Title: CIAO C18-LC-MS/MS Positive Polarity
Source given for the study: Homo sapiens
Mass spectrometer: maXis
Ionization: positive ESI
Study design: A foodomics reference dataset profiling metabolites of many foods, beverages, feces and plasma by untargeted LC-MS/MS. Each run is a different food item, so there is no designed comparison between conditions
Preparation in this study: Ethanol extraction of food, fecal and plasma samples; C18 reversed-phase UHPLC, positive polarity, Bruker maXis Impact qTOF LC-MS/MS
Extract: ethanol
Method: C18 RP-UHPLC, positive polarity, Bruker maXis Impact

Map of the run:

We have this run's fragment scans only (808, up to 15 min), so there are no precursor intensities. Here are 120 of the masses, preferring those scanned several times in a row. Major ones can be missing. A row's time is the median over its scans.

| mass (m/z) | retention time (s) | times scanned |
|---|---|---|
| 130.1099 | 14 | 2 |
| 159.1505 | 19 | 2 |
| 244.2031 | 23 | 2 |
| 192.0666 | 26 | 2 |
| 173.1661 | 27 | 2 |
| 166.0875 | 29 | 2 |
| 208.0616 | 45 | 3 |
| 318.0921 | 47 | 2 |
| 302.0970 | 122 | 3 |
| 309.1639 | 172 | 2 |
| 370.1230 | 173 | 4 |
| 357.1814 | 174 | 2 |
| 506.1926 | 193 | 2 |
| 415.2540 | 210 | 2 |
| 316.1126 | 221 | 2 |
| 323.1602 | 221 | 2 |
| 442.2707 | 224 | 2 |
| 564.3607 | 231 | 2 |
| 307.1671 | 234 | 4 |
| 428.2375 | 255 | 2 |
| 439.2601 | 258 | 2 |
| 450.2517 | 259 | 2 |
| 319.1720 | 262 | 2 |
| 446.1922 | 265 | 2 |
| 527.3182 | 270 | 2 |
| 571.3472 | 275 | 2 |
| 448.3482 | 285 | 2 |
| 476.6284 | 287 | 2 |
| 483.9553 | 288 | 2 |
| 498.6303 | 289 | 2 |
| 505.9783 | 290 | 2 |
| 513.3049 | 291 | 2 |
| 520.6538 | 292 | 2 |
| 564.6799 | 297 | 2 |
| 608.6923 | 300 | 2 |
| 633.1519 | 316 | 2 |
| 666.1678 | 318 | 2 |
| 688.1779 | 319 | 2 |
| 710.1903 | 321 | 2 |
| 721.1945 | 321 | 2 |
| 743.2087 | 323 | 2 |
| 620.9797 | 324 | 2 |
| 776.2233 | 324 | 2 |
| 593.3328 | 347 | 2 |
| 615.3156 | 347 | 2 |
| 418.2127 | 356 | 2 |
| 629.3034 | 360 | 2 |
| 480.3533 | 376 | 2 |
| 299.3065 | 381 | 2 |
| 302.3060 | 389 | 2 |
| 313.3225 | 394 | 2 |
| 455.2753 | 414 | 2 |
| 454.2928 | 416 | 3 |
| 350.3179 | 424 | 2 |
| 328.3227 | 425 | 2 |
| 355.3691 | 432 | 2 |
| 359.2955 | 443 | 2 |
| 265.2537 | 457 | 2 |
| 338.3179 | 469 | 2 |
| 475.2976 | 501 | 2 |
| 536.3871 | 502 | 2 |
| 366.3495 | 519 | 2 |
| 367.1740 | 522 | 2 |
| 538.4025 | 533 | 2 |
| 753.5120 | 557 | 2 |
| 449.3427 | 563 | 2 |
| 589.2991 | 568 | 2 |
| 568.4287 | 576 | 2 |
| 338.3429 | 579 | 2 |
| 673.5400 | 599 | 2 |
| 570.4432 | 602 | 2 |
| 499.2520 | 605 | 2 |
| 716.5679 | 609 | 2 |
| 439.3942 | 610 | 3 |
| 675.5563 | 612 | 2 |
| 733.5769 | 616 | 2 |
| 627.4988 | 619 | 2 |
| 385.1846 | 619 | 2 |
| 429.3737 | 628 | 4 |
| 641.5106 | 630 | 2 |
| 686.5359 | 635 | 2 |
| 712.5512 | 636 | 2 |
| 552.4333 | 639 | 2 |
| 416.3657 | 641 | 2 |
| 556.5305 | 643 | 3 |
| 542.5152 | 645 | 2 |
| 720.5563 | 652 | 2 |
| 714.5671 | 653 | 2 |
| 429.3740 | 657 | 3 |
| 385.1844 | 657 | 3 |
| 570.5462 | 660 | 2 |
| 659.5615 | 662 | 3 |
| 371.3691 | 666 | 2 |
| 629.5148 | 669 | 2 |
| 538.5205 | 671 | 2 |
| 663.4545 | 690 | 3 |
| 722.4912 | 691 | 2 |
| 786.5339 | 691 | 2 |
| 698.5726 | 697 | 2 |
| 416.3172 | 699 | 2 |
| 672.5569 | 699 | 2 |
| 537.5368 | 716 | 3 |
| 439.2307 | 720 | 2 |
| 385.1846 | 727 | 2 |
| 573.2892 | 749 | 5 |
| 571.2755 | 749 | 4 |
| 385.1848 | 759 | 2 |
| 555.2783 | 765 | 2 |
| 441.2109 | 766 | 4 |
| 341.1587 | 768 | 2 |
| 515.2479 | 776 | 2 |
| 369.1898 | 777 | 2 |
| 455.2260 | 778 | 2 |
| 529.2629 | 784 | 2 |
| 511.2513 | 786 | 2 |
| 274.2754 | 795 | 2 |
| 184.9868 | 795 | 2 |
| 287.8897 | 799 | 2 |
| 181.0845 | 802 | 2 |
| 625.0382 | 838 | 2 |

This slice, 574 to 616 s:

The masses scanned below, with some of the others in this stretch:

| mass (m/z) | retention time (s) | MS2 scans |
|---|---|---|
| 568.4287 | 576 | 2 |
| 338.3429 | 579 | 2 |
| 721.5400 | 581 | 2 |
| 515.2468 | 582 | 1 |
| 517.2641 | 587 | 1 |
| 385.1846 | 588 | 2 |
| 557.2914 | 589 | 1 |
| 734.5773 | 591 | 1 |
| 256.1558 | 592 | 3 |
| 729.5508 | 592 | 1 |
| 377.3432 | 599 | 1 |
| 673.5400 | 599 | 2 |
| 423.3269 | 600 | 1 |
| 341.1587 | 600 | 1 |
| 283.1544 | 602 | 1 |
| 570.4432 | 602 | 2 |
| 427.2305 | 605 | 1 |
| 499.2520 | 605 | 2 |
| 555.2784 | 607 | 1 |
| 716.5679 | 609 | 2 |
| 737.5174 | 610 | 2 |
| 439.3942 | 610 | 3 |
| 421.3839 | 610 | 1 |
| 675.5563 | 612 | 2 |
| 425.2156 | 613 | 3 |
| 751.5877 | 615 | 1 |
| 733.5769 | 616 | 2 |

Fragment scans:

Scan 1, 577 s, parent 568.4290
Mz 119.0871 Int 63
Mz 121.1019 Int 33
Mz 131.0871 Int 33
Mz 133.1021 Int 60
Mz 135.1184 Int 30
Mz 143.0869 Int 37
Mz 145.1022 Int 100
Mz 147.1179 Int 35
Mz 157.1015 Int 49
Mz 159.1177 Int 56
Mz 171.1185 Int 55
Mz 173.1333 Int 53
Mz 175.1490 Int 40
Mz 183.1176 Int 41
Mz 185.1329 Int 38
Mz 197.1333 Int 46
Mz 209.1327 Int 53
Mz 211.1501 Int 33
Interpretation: Fragments with one fitting formula: 173.1333 C13H17+, 171.1185 C13H15+, 159.1177 C12H15+, 147.1179 C11H15+, 145.1022 C11H13+, 143.0869 C11H11+, 135.1184 C10H15+, 133.1021 C10H13+, 131.0871 C10H11+, 121.1019 C9H13+, 119.0871 C9H11+.

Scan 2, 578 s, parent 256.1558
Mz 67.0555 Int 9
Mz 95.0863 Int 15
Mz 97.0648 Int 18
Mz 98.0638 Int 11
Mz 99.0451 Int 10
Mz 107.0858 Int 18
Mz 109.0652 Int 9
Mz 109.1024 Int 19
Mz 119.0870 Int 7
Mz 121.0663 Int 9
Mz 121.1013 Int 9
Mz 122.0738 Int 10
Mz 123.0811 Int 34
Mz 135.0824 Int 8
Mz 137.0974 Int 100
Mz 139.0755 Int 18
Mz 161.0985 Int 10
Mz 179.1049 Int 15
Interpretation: Ion formula C13H22NO4+; adduct and structure open. Estimated probability 0.97.
Peak formulas, by exact mass: 67.0555 C5H7+ | 95.0863 C7H11+ | 97.0648 C6H9O+ | 99.0451 C5H7O2+ | 107.0858 C8H11+ | 109.0652 C7H9O+ | 109.1024 C8H13+ | 119.0870 C9H11+ | 121.0663 C8H9O+ | 121.1013 C9H13+ | 122.0738 C8H10O+• | 135.0824 C9H11O+ | 137.0974 C9H13O+ | 161.0985 C11H13O+

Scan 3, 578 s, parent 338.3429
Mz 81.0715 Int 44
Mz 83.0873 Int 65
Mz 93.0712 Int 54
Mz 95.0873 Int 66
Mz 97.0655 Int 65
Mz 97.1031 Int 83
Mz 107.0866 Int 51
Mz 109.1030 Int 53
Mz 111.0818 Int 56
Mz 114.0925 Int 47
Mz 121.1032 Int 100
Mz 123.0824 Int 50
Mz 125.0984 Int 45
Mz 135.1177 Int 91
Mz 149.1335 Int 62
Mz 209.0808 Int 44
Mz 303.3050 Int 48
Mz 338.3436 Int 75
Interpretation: Ion C22H44NO+, likely [M+H]+ of C22H43NO; structure open. Estimated probability 0.95.
Peak formulas, by exact mass: 81.0715 C6H9+ | 93.0712 C7H9+ | 95.0873 C7H11+ | 97.0655 C6H9O+ | 107.0866 C8H11+ | 109.1030 C8H13+ | 111.0818 C7H11O+ | 114.0925 C6H12NO+ | 121.1032 C9H13+ | 135.1177 C10H15+ | 149.1335 C11H17+ | 338.3436 precursor

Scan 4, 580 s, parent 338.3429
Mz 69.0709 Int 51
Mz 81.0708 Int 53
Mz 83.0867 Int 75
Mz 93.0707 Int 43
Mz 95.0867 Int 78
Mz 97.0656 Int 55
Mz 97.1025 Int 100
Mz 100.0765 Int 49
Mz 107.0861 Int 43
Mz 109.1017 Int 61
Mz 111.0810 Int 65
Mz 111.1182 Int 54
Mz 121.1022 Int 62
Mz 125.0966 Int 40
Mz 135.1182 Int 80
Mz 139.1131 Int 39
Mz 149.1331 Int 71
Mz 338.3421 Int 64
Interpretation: [M+H]+ of FA 22:1 amide, C22H43NO; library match, given at the level the spectrum supports.
Peak formulas, by exact mass: 69.0709 C5H9+ | 81.0708 C6H9+ | 83.0867 C6H11+ | 93.0707 C7H9+ | 95.0867 C7H11+ | 97.0656 C6H9O+ | 97.1025 C7H13+ | 100.0765 C5H10NO+ | 107.0861 C8H11+ | 109.1017 C8H13+ | 111.0810 C7H11O+ | 111.1182 C8H15+ | 121.1022 C9H13+ | 125.0966 C8H13O+ | 135.1182 C10H15+ | 139.1131 C9H15O+ | 149.1331 C11H17+ | 338.3421 precursor

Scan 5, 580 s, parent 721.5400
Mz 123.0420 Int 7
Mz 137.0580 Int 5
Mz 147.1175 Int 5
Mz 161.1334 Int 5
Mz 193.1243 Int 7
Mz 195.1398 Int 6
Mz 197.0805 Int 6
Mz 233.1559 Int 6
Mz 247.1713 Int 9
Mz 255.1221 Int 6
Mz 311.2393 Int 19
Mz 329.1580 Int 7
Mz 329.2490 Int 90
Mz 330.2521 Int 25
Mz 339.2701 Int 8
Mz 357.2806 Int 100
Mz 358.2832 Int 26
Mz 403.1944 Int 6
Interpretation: C46H73O6+ fits the precursor's mass; [M+H]+ of C46H72O6. Structure not assigned.
Peak formulas, by exact mass: 147.1175 C11H15+ | 161.1334 C12H17+ | 193.1243 C12H17O2+ | 195.1398 C12H19O2+ | 233.1559 C15H21O2+ | 247.1713 C16H23O2+ | 311.2393 C22H31O+ | 329.1580 C23H21O2+ | 329.2490 C22H33O2+ | 339.2701 C24H35O+ | 357.2806 C24H37O2+

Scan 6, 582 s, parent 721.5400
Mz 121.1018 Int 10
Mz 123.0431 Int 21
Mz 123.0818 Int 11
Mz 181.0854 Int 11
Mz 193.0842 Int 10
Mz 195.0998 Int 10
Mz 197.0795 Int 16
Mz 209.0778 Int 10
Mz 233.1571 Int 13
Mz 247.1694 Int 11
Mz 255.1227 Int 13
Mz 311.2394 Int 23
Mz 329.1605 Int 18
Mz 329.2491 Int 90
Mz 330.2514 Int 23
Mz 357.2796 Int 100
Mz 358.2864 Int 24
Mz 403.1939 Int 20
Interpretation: Fragments with one fitting formula: 121.1018 C9H13+.

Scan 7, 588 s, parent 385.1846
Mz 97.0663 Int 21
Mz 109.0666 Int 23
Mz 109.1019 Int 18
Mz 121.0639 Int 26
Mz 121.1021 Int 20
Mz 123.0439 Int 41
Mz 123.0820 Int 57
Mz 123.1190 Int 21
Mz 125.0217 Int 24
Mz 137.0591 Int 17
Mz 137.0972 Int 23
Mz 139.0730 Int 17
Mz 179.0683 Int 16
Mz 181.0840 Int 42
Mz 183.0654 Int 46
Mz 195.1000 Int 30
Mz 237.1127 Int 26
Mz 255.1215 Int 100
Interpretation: Fragments with one fitting formula: 121.1021 C9H13+, 109.1019 C8H13+, 109.0666 C7H9O+, 97.0663 C6H9O+. Tentative formulas, best first: C17H30NaO8+, score 0.15.

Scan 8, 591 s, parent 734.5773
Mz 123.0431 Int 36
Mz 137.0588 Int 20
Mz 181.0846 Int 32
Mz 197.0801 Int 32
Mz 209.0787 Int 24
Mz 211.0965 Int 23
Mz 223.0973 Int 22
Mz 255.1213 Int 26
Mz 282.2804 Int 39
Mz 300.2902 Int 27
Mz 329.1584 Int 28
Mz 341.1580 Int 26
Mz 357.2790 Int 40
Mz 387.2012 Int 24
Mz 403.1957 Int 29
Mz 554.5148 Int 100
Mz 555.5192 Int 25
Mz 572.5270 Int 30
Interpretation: Best ion formula, uncertain: C40H80NO10+. This scan alone may not settle the call.

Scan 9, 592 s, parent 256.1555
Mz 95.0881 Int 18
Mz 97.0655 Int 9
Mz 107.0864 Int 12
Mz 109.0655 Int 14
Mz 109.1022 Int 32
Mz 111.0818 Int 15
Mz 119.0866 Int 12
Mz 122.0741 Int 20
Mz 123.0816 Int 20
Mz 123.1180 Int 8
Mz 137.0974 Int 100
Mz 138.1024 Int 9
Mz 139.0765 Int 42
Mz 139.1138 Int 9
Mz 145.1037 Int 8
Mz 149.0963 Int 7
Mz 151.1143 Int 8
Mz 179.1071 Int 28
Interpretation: Ion formula C13H22NO4+; adduct and structure open. Estimated probability 0.97.
Peak formulas, by exact mass: 97.0655 C6H9O+ | 107.0864 C8H11+ | 109.0655 C7H9O+ | 109.1022 C8H13+ | 111.0818 C7H11O+ | 119.0866 C9H11+ | 122.0741 C8H10O+• | 123.1180 C9H15+ | 137.0974 C9H13O+ | 139.0765 C8H11O2+ | 139.1138 C9H15O+ | 179.1071 C11H15O2+ loss of C2H7NO2

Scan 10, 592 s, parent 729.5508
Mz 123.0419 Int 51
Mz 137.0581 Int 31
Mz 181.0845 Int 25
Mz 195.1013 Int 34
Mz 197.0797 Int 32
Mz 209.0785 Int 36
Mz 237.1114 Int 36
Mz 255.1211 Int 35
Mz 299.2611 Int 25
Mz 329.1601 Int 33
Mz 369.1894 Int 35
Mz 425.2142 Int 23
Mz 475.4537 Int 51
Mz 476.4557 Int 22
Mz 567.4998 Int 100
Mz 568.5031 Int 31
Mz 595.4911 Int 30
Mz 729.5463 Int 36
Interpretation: Best ion formula, uncertain: C41H77O10+. Another ion of the same compound would help confirm this.

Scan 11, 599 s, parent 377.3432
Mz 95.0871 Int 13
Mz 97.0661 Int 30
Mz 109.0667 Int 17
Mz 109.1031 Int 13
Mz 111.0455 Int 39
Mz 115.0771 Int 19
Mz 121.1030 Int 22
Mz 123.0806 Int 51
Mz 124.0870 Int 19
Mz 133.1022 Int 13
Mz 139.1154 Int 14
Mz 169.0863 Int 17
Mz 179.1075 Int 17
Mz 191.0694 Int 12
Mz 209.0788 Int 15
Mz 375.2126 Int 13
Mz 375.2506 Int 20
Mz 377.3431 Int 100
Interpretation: Tentative formulas, best first: C25H45O2+, score 0.64. If C25H45O2+: fragment formulas: 179.1075 C11H15O2+, 133.1022 C10H13+, 121.1030 C9H13+, 115.0771 C6H11O2+, 111.0455 C6H7O2+, 109.1031 C8H13+, 109.0667 C7H9O+, 97.0661 C6H9O+, 95.0871 C7H11+.

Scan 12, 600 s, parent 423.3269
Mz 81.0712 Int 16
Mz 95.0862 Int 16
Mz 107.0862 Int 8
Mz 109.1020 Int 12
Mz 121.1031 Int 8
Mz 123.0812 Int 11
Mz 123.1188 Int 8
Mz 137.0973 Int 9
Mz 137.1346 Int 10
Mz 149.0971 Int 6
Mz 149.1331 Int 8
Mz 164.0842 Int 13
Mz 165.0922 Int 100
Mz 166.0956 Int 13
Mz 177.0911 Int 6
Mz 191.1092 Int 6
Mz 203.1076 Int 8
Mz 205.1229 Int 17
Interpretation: Ion formula C29H43O2+; adduct and structure open. Estimated probability 1.00.
Peak formulas, by exact mass: 81.0712 C6H9+ | 95.0862 C7H11+ | 107.0862 C8H11+ | 109.1020 C8H13+ | 121.1031 C9H13+ | 123.1188 C9H15+ | 137.0973 C9H13O+ | 137.1346 C10H17+ | 149.0971 C10H13O+ | 149.1331 C11H17+ | 164.0842 C10H12O2+• | 165.0922 C10H13O2+ | 191.1092 C12H15O2+ | 203.1076 C13H15O2+ | 205.1229 C13H17O2+

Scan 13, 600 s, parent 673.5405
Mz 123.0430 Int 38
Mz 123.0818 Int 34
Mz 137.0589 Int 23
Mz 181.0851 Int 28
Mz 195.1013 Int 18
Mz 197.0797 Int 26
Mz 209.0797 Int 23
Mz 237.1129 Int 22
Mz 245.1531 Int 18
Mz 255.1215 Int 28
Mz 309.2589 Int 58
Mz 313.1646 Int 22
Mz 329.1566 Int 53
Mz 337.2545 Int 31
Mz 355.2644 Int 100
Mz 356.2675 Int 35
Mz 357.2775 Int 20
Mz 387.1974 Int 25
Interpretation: Best ion formula, uncertain: C42H73O6+. This scan alone may not settle the call.

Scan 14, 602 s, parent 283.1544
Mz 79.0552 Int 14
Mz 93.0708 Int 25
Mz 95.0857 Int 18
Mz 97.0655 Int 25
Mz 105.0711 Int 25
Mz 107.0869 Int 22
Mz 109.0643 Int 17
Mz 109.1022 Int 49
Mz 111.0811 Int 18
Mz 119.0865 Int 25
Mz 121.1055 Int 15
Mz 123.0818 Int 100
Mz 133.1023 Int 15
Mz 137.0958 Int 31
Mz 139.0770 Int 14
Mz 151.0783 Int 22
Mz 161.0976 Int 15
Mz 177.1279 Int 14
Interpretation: Ion formula C15H23O5+; adduct and structure open. Estimated probability 1.00.
Possible structures for C15H22O5 [M+H]+ (probability): artemisinin, CC1CCC2C(C)C(=O)OC3OC4(C)CCC1C32OO4 (0.23) | CC1COC2OC3(C)CCC4C(C)C(=O)CC1C24OO3 (0.08) | CC1C(=O)OC2OC3(C)CCC4(C)CCCC1C24OO3 (0.07) | CC(=O)OC1CCC(C)(C)C23C=CC(C)(OO2)OC13C (0.05) | CC1CCC2C(C)C(=O)OC3OC(C)C4CC1C32OO4 (0.03) | not listed (0.54)
Peak formulas, by exact mass: 79.0552 C6H7+ | 93.0708 C7H9+ | 95.0857 C7H11+ | 97.0655 C6H9O+ | 105.0711 C8H9+ | 107.0869 C8H11+ | 109.1022 C8H13+ | 111.0811 C7H11O+ | 119.0865 C9H11+ | 133.1023 C10H13+ | 139.0770 C8H11O2+ | 161.0976 C11H13O+ | 177.1279 C12H17O+

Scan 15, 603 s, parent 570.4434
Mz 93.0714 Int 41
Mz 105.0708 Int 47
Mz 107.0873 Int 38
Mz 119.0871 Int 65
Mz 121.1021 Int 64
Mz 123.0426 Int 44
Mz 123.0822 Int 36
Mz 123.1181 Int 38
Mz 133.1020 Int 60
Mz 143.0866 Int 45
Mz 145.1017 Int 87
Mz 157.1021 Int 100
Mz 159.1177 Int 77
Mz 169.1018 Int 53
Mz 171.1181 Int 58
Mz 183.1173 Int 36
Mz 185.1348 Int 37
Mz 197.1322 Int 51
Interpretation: Fragments with one fitting formula: 171.1181 C13H15+, 159.1177 C12H15+, 157.1021 C12H13+, 145.1017 C11H13+, 143.0866 C11H11+, 133.1020 C10H13+, 123.1181 C9H15+, 121.1021 C9H13+, 119.0871 C9H11+, 107.0873 C8H11+, 105.0708 C8H9+, 93.0714 C7H9+.

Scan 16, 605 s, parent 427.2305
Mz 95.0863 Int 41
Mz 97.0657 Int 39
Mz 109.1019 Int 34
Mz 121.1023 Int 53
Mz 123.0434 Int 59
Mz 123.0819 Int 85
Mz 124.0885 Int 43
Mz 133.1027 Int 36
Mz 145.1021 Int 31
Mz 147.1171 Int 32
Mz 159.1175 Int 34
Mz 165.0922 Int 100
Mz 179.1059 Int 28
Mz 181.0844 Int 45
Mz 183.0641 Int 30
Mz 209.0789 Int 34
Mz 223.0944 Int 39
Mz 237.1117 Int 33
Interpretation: Fragments with one fitting formula: 159.1175 C12H15+, 145.1021 C11H13+, 133.1027 C10H13+, 121.1023 C9H13+, 109.1019 C8H13+, 95.0863 C7H11+.

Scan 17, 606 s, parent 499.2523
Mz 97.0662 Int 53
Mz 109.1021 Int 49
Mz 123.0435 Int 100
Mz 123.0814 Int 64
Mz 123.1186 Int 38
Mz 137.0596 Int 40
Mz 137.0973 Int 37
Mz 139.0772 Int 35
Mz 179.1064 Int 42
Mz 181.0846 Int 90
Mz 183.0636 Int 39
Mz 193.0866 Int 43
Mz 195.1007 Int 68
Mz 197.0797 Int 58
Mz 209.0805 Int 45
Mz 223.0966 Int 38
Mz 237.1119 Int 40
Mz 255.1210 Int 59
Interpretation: Best ion formula, uncertain: C23H40NaO10+. Estimated probability 0.56.
Peak formulas, by exact mass: 97.0662 C6H9O+ | 109.1021 C8H13+ | 123.0435 C5H8NaO2+ | 123.1186 C9H15+ | 137.0973 C9H13O+ | 139.0772 C8H11O2+ | 179.1064 C9H16NaO2+ | 181.0846 C8H14NaO3+ | 183.0636 C7H12NaO4+ | 193.0866 C11H13O3+ | 195.1007 C9H16NaO3+ | 197.0797 C8H14NaO4+ | 209.0805 C9H14NaO4+ | 223.0966 C10H16NaO4+ | 237.1119 C11H18NaO4+ | 255.1210 C11H20NaO5+

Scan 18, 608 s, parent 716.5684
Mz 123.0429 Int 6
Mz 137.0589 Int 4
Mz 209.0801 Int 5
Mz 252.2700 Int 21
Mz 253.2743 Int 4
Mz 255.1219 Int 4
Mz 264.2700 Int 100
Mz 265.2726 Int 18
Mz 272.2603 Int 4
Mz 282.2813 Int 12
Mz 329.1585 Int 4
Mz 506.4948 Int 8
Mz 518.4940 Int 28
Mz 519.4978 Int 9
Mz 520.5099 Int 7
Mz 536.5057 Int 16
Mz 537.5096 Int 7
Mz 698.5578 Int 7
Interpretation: Ion C40H78NO9+, likely [M+H]+ of C40H77NO9; structure open. Estimated probability 0.98.
Peak formulas, by exact mass: 252.2700 C17H34N+ | 264.2700 C18H34N+ | 282.2813 C18H36NO+ | 506.4948 C33H64NO2+ | 520.5099 C34H66NO2+ | 536.5057 C34H66NO3+

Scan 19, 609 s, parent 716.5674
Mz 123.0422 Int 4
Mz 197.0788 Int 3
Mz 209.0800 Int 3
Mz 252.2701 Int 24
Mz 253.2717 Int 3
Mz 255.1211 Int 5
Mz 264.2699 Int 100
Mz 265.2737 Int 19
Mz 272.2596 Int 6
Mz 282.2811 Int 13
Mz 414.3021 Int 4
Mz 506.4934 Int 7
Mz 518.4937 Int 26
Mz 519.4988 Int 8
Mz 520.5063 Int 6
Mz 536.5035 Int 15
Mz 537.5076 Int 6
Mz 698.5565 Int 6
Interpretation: Tentatively the lipid HexCer 34:1;O3 (C40H77NO9, [M+H]+). This scan alone may not settle the call. Estimated probability 0.69.
Peak formulas, by exact mass: 252.2701 C17H34N+ | 264.2699 C18H34N+ | 272.2596 C16H34NO2+ | 282.2811 C18H36NO+

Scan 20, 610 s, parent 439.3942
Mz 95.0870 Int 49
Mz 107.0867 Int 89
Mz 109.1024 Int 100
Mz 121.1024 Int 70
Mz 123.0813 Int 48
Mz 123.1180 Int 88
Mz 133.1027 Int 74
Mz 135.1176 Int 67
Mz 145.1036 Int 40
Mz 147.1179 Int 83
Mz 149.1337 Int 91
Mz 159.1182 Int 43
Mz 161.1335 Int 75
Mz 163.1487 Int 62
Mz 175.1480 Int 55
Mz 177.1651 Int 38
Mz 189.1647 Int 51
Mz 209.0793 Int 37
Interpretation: Best ion formula, uncertain: C31H51O+. Estimated probability 0.82.
Peak formulas, by exact mass: 95.0870 C7H11+ | 107.0867 C8H11+ | 109.1024 C8H13+ | 121.1024 C9H13+ | 123.1180 C9H15+ | 133.1027 C10H13+ | 135.1176 C10H15+ | 147.1179 C11H15+ | 149.1337 C11H17+ | 159.1182 C12H15+ | 161.1335 C12H17+ | 163.1487 C12H19+ | 177.1651 C13H21+ | 189.1647 C14H21+

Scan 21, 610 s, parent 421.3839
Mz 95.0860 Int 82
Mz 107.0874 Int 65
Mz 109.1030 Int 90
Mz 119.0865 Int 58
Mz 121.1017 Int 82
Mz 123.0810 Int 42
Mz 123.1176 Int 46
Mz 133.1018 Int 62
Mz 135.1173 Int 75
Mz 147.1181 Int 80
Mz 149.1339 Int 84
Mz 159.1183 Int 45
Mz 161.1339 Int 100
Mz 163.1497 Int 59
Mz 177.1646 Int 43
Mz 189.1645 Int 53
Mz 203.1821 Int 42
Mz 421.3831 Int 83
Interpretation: Tentative formulas, best first: C31H49+, score 0.81. If C31H49+: assigned product ions: 203.1821 C15H23+, 189.1645 C14H21+, 177.1646 C13H21+, 163.1497 C12H19+, 161.1339 C12H17+, 159.1183 C12H15+, 149.1339 C11H17+, 147.1181 C11H15+, 135.1173 C10H15+, 133.1018 C10H13+, 123.1176 C9H15+, 121.1017 C9H13+, 119.0865 C9H11+, 109.1030 C8H13+, 107.0874 C8H11+, 95.0860 C7H11+.

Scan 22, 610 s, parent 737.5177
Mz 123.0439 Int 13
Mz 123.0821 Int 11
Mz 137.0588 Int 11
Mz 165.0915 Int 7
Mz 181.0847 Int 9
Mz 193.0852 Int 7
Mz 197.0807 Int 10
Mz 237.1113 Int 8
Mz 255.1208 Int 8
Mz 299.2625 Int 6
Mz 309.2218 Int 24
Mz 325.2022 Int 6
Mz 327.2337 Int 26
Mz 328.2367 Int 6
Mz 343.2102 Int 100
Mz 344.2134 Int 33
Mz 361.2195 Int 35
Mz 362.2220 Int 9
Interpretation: Best ion formula, uncertain: C40H74NaO10+. Another ion of the same compound would help confirm this. Estimated probability 0.70.
Peak formulas, by exact mass: 137.0588 C6H10NaO2+ | 165.0915 C10H13O2+ | 181.0847 C8H14NaO3+ | 193.0852 C9H14NaO3+ | 197.0807 C8H14NaO4+ | 237.1113 C11H18NaO4+ | 255.1208 C11H20NaO5+ | 299.2625 C18H35O3+ | 361.2195 C25H29O2+

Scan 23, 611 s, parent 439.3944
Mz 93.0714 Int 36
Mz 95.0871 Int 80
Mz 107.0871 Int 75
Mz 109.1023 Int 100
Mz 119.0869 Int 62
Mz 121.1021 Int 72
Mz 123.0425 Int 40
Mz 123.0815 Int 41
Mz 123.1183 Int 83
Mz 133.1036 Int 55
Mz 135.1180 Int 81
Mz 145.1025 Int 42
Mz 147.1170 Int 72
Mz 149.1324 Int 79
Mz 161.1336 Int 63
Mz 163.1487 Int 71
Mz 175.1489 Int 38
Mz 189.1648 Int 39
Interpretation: Best ion formula, uncertain: C31H51O+. This scan alone may not settle the call. Estimated probability 0.81.
Peak formulas, by exact mass: 93.0714 C7H9+ | 95.0871 C7H11+ | 107.0871 C8H11+ | 109.1023 C8H13+ | 119.0869 C9H11+ | 121.1021 C9H13+ | 123.1183 C9H15+ | 135.1180 C10H15+ | 145.1025 C11H13+ | 161.1336 C12H17+ | 163.1487 C12H19+ | 175.1489 C13H19+ | 189.1648 C14H21+

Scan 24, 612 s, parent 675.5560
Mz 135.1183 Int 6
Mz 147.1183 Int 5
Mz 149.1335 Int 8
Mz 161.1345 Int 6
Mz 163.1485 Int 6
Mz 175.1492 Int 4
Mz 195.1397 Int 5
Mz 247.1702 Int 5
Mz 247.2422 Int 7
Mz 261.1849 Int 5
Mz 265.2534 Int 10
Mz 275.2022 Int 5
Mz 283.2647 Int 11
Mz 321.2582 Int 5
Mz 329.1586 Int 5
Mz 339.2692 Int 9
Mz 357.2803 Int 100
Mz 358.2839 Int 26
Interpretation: Ion formula C42H75O6+; adduct and structure open. Estimated probability 0.90.
Peak formulas, by exact mass: 135.1183 C10H15+ | 147.1183 C11H15+ | 149.1335 C11H17+ | 161.1345 C12H17+ | 163.1485 C12H19+ | 175.1492 C13H19+ | 195.1397 C12H19O2+ | 247.1702 C16H23O2+ | 265.2534 C18H33O+ | 275.2022 C18H27O2+ | 283.2647 C18H35O2+ | 339.2692 C24H35O+ | 357.2803 C24H37O2+

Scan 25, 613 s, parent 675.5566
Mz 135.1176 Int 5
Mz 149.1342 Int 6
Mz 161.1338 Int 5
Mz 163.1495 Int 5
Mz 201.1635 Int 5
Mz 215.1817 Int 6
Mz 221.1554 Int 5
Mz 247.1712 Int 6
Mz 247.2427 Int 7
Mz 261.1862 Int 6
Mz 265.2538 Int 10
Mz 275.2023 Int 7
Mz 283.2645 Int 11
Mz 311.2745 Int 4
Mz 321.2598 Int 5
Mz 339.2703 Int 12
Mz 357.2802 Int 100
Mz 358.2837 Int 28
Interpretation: Ion formula C42H75O6+; adduct and structure open. Estimated probability 0.90.
Peak formulas, by exact mass: 135.1176 C10H15+ | 149.1342 C11H17+ | 161.1338 C12H17+ | 163.1495 C12H19+ | 215.1817 C16H23+ | 221.1554 C14H21O2+ | 247.1712 C16H23O2+ | 247.2427 C18H31+ | 261.1862 C17H25O2+ | 265.2538 C18H33O+ | 275.2023 C18H27O2+ | 283.2645 C18H35O2+ | 311.2745 C23H35+ | 321.2598 C24H33+ | 339.2703 C24H35O+ | 357.2802 C24H37O2+

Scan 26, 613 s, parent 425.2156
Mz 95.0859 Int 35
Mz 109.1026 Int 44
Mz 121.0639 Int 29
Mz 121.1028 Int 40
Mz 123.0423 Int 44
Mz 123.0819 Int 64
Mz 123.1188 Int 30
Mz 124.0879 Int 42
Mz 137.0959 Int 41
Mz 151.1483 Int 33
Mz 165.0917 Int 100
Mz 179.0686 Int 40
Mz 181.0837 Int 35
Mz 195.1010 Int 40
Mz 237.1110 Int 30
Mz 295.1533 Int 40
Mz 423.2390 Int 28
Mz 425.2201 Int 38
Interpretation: Best ion formula, uncertain: C20H34NaO8+. This spectrum alone may not be enough to confirm it. Estimated probability 0.66.
Peak formulas, by exact mass: 95.0859 C7H11+ | 109.1026 C8H13+ | 121.0639 C6H10NaO+ | 121.1028 C9H13+ | 123.0423 C5H8NaO2+ | 123.1188 C9H15+ | 165.0917 C10H13O2+ | 179.0686 C8H12NaO3+ | 195.1010 C9H16NaO3+ | 237.1110 C11H18NaO4+ | 295.1533 C14H24NaO5+ | 425.2201 precursor

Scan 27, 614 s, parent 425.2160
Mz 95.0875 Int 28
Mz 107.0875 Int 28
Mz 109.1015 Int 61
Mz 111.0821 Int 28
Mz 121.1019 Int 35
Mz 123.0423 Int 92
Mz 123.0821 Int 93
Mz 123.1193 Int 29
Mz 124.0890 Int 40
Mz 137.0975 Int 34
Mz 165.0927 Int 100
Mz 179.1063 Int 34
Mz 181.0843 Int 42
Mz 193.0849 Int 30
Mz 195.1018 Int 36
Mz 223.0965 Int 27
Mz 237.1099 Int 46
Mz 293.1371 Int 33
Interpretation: Best ion formula, uncertain: C20H34NaO8+. This spectrum alone may not be enough to confirm it. Estimated probability 0.65.
Peak formulas, by exact mass: 107.0875 C8H11+ | 109.1015 C8H13+ | 111.0821 C7H11O+ | 121.1019 C9H13+ | 123.0423 C5H8NaO2+ | 137.0975 C9H13O+ | 165.0927 C10H13O2+ | 179.1063 C9H16NaO2+ | 181.0843 C8H14NaO3+ | 193.0849 C9H14NaO3+ | 195.1018 C9H16NaO3+ | 223.0965 C10H16NaO4+ | 293.1371 C14H22NaO5+

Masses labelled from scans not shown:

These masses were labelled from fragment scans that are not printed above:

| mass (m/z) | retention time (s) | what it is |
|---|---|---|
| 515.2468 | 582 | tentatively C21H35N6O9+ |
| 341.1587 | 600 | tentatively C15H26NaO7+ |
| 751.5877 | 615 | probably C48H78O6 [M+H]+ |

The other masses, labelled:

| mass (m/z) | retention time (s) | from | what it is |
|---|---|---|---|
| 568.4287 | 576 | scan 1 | unassigned |
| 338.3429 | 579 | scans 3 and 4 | putatively FA 22:1 amide, C22H43NO [M+H]+, usually a lab contaminant |
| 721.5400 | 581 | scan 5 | probably C46H72O6 [M+H]+ |
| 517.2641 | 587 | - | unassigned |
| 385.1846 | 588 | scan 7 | unassigned |
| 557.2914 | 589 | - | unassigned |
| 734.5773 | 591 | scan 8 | tentatively C40H80NO10+ |
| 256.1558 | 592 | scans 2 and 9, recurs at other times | C13H22NO4+ (perhaps background, or a peak's tail) |
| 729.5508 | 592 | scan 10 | tentatively C41H77O10+ |
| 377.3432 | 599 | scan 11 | unassigned |
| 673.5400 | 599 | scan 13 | tentatively C42H73O6+ |
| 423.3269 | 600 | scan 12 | C29H43O2+ |
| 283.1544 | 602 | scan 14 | C15H23O5+ |
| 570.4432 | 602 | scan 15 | unassigned |
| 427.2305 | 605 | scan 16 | unassigned |
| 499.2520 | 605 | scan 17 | tentatively C23H40NaO10+ |
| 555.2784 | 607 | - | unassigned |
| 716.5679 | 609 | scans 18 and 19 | tentatively HexCer 34:1;O3, C40H77NO9 [M+H]+ |
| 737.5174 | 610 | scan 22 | tentatively C40H74NaO10+ |
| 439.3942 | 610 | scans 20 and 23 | tentatively C31H51O+ |
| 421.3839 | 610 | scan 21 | unassigned |
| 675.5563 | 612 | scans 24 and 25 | C42H75O6+ |
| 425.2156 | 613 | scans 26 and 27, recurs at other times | tentatively C20H34NaO8+ (perhaps background, or a peak's tail) |
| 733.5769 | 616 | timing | probably [M+H-H2O]+ of the molecule that gives 751.5877 (C48H78O6) |

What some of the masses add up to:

- At 615 s, 2 masses probably come from one molecule, C48H78O6: 751.5877 [M+H]+ and 733.5769 [M+H-H2O]+.